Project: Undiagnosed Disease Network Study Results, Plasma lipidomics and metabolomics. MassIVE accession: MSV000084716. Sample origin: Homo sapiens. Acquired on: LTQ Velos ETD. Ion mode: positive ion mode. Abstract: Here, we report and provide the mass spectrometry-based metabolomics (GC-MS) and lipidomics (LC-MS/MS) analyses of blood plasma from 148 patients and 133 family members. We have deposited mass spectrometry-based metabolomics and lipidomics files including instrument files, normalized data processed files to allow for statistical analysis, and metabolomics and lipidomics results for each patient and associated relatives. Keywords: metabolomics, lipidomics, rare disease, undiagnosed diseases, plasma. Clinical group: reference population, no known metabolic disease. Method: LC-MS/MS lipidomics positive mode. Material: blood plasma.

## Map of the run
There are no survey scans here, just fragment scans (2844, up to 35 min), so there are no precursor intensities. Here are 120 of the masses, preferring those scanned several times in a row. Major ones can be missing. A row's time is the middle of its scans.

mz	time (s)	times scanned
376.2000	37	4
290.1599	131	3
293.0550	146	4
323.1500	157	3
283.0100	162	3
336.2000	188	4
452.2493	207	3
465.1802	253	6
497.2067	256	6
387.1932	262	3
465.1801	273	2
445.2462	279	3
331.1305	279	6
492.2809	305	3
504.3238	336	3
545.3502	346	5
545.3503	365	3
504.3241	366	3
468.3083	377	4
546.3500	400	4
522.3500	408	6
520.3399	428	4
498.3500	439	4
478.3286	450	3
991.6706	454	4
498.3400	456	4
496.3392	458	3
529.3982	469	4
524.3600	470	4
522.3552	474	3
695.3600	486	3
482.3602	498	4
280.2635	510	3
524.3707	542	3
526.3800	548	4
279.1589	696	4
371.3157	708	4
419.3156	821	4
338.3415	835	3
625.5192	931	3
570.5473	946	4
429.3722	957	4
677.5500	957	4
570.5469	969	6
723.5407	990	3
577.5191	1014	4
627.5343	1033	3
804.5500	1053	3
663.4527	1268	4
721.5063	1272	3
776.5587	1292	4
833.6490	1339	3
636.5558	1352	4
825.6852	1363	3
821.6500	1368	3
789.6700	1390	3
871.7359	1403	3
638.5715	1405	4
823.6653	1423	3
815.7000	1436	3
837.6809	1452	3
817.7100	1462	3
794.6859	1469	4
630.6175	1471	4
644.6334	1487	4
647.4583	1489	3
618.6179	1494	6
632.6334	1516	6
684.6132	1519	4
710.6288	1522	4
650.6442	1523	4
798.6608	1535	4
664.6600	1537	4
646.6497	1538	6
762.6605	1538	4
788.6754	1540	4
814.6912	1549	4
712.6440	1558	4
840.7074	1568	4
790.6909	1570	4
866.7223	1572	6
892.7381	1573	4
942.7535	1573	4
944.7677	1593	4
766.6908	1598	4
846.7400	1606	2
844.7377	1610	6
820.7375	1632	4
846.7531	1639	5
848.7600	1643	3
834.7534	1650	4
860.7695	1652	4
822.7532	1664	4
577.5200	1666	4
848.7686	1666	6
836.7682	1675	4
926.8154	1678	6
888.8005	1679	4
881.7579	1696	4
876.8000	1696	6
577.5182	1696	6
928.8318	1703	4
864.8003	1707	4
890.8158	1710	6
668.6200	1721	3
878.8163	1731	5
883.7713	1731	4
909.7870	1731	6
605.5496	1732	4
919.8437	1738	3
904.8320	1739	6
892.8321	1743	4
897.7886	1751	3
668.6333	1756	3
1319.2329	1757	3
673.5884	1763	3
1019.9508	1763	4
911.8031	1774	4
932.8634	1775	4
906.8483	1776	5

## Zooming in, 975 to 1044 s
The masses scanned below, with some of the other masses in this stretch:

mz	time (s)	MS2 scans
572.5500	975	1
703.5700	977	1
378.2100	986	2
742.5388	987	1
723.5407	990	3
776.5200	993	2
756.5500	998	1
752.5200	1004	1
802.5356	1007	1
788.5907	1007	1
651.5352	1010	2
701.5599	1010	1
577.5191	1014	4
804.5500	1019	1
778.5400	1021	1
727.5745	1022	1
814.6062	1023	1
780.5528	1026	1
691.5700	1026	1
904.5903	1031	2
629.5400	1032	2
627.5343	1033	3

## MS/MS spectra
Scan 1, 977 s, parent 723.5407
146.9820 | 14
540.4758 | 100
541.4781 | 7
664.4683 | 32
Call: Lipid SM 34:2;O2 (C39H77N2O6P, [M+Na]+); chains and positions are not fixed.
Peaks:
146.9820: C2H5NaO4P+
664.4683: C36H68NNaO6P+

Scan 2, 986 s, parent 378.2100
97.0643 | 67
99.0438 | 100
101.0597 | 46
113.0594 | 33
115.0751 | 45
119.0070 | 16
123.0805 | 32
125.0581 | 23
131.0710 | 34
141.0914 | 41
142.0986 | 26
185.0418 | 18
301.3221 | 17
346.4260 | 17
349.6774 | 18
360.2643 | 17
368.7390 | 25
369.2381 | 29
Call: Fragments with one fitting formula: 141.0914 C8H13O2+, 131.0710 C6H11O3+, 123.0805 C8H11O+, 101.0597 C5H9O2+. Ranked ion formulas (unconfirmed): C21H32NO3S+, score 0.23; C15H33NNaO8+, score 0.10. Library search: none.

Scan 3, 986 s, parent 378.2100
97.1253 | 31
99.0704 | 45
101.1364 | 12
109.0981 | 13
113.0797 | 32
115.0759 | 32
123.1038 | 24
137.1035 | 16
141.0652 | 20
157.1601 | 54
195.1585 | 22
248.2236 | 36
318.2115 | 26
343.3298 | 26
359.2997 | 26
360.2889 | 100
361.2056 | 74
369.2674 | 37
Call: Fragments with one fitting formula: 141.0652 C6H9N2O2+, 115.0759 C6H11O2+. No formula scored well. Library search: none.

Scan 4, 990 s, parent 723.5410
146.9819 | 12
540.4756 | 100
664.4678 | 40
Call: Tentatively the lipid SM 34:2;O2 (C39H77N2O6P, [M+Na]+).
Peaks:
146.9819: C2H5NaO4P+
664.4678: C36H68NNaO6P+

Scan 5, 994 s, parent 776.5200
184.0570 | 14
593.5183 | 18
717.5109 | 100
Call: Ion C42H76NNaO8P+, likely [M+Na]+ of C42H76NO8P; structure open. This scan alone may not settle the call.
Peaks:
717.5109: C42H72NO6P+•

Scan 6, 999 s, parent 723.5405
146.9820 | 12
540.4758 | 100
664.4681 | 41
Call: Tentatively the lipid SM 34:2;O2 (C39H77N2O6P, [M+Na]+).
Peaks:
146.9820: C2H5NaO4P+
664.4681: C36H68NNaO6P+

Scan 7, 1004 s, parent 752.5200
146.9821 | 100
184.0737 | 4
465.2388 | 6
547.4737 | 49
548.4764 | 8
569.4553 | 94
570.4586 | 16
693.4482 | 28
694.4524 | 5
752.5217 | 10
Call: Ion C40H76NNaO8P+, likely [M+Na]+ of C40H76NO8P; structure open.
Peaks:
146.9821: C2H5NaO4P+
465.2388: C23H39NaO6P+
547.4737: C35H63O4+
693.4482: C37H67NaO8P+
752.5217: C40H76NNaO8P+ (precursor)

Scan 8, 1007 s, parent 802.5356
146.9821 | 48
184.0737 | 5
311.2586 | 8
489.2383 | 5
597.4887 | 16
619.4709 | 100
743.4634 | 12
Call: Ion C44H78NNaO8P+, likely [M+Na]+ of C44H78NO8P; structure open.
Peaks:
146.9821: C2H5NaO4P+
311.2586: C19H35O3+
489.2383: C25H39NaO6P+
597.4887: C39H65O4+
743.4634: C41H69NaO8P+

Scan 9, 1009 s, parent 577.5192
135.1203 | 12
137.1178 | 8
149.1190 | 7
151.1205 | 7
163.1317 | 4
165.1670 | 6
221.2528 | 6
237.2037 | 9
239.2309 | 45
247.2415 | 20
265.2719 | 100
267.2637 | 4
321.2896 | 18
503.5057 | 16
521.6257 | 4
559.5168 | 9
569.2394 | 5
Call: Ion formula probably C37H69O4+.

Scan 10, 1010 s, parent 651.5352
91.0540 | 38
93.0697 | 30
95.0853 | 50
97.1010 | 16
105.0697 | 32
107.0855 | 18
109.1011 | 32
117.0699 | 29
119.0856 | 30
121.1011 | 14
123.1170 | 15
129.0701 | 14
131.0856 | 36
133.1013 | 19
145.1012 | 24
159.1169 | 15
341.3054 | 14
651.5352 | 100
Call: Ion C43H71O4+, likely [M+H-H2O]+ of C43H72O5; structure open. Likely class: Glycerolipids.
Peaks:
91.0540: C7H7+
93.0697: C7H9+
95.0853: C7H11+
97.1010: C7H13+
105.0697: C8H9+
107.0855: C8H11+
109.1011: C8H13+
117.0699: C9H9+
119.0856: C9H11+
121.1011: C9H13+
123.1170: C9H15+
129.0701: C10H9+
131.0856: C10H11+
133.1013: C10H13+
145.1012: C11H13+
159.1169: C12H15+
341.3054: C21H41O3+
651.5352: C43H71O4+ (precursor)

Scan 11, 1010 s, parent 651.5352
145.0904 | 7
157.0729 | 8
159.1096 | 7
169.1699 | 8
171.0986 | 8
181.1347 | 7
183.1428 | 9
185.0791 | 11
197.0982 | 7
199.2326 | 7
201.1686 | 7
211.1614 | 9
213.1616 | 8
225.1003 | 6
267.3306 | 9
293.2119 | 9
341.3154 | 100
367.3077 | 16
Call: Ion formula C43H71O4+; adduct and structure open. This scan alone may not settle the call. Some main peaks are unassigned, so the spectrum may be mixed.

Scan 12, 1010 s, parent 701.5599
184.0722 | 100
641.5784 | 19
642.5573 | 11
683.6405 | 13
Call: Fragments are those of a sphingomyelin. Mass fits SM 34:2;O2, C39H77N2O6P, as [M+H]+.
Peaks:
642.5573: C38H77NO4P+

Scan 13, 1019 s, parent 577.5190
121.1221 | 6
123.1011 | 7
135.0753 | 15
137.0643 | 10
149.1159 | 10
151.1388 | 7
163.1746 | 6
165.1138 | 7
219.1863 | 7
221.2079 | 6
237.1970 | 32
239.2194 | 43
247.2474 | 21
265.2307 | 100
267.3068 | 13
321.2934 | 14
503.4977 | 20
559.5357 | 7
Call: Ion formula C37H69O4+; adduct and structure open. This scan alone may not settle the call. Some main peaks are unassigned, so the spectrum may be mixed.

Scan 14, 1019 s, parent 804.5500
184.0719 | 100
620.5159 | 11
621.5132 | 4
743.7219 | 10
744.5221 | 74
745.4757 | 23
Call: Ion formula probably C46H79NO8P+. This scan alone may not settle the call.

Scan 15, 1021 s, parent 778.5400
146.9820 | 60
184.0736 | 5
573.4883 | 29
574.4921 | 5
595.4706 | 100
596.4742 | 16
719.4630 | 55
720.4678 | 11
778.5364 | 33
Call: Ion formula probably C42H78NNaO8P+.
Peaks:
146.9820: C2H5NaO4P+
719.4630: C39H69NaO8P+
778.5364: C42H78NNaO8P+ (precursor)

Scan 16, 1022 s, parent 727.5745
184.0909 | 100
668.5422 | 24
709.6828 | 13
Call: Ion formula probably C41H80N2O6P+. This scan alone may not settle the call. Some main peaks are unassigned, so the spectrum may be mixed.

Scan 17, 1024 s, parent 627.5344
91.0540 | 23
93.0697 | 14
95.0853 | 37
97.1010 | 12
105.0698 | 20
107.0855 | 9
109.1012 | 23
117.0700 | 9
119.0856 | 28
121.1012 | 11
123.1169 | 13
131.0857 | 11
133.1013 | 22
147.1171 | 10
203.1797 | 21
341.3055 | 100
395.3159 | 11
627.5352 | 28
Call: Ion formula probably C41H71O4+.
Peaks:
91.0540: C7H7+
93.0697: C7H9+
95.0853: C7H11+
97.1010: C7H13+
105.0698: C8H9+
107.0855: C8H11+
109.1012: C8H13+
117.0700: C9H9+
119.0856: C9H11+
121.1012: C9H13+
123.1169: C9H15+
131.0857: C10H11+
133.1013: C10H13+
147.1171: C11H15+
203.1797: C15H23+
341.3055: C21H41O3+
395.3159: C24H43O4+
627.5352: C41H71O4+ (precursor)

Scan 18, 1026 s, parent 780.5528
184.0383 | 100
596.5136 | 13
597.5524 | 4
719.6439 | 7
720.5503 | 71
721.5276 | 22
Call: Ion formula C44H79NO8P+; adduct and structure open. This scan alone may not settle the call.

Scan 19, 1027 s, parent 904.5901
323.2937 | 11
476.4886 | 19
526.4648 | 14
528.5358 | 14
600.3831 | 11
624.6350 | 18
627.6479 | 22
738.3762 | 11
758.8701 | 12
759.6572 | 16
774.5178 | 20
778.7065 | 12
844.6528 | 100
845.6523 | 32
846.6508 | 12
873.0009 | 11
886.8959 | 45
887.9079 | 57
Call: Ion formula probably C47H87NO13P+. Some main peaks are unassigned, so the spectrum may be mixed.

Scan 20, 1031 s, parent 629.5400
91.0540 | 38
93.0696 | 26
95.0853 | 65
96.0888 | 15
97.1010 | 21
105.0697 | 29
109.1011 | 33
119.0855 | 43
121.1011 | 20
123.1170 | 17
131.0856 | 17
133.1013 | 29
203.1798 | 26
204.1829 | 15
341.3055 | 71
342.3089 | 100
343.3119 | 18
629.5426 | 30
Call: Ion formula probably C41H71O4+. What was isolated is the M+2 isotope of that ion.

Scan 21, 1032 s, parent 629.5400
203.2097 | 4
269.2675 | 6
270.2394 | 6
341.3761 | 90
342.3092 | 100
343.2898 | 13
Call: Ion formula probably C41H71O4+. What was isolated is the M+2 isotope of that ion.

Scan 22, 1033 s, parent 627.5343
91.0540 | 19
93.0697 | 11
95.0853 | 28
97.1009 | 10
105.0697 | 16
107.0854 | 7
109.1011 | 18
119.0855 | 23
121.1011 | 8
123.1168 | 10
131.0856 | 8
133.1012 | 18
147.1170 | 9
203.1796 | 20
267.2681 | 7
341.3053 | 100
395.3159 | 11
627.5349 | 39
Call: Ion formula probably C41H71O4+.
Peaks:
91.0540: C7H7+
93.0697: C7H9+
95.0853: C7H11+
97.1009: C7H13+
105.0697: C8H9+
107.0854: C8H11+
109.1011: C8H13+
119.0855: C9H11+
121.1011: C9H13+
123.1168: C9H15+
131.0856: C10H11+
133.1012: C10H13+
147.1170: C11H15+
203.1796: C15H23+
267.2681: C18H35O+
341.3053: C21H41O3+
395.3159: C24H43O4+
627.5349: C41H71O4+ (precursor)

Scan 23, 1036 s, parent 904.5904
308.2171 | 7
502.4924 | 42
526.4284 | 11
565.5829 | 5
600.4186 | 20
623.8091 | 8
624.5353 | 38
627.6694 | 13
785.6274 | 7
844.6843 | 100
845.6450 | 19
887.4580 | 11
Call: Ion formula probably C47H87NO13P+. This scan alone may not settle the call. Some main peaks are unassigned, so the spectrum may be mixed.

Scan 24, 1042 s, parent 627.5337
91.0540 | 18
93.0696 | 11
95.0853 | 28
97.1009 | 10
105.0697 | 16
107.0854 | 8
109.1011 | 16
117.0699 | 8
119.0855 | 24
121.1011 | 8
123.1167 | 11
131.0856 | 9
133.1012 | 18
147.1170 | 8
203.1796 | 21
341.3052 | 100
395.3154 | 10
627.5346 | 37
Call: Ion formula probably C41H71O4+.
Peaks:
91.0540: C7H7+
93.0696: C7H9+
95.0853: C7H11+
97.1009: C7H13+
105.0697: C8H9+
107.0854: C8H11+
109.1011: C8H13+
117.0699: C9H9+
119.0855: C9H11+
121.1011: C9H13+
123.1167: C9H15+
131.0856: C10H11+
133.1012: C10H13+
147.1170: C11H15+
203.1796: C15H23+
341.3052: C21H41O3+
395.3154: C24H43O4+
627.5346: C41H71O4+ (precursor)

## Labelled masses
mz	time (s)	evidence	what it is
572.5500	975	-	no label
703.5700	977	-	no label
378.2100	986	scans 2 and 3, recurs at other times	no label (perhaps background, or a peak's tail)
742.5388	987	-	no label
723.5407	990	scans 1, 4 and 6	SM 34:2;O2, C39H77N2O6P [M+Na]+
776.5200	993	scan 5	probably C42H76NO8P [M+Na]+
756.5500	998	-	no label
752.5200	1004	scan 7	probably C40H76NO8P [M+Na]+
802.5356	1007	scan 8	probably C44H78NO8P [M+Na]+
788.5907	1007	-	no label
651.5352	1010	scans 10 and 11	probably C43H72O5 [M+H-H2O]+
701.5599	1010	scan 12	SM 34:2;O2, C39H77N2O6P [M+H]+
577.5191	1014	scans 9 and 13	tentatively C37H69O4+
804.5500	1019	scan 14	tentatively C46H79NO8P+
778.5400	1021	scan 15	tentatively C42H78NNaO8P+
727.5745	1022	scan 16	tentatively C41H80N2O6P+ (the spectrum may be mixed)
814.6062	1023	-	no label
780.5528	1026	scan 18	probably C44H79NO8P+
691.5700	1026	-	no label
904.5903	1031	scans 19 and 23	tentatively C47H87NO13P+ (the spectrum may be mixed)
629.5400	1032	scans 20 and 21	perhaps an isotope peak of C41H71O4+
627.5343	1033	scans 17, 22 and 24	tentatively C41H71O4+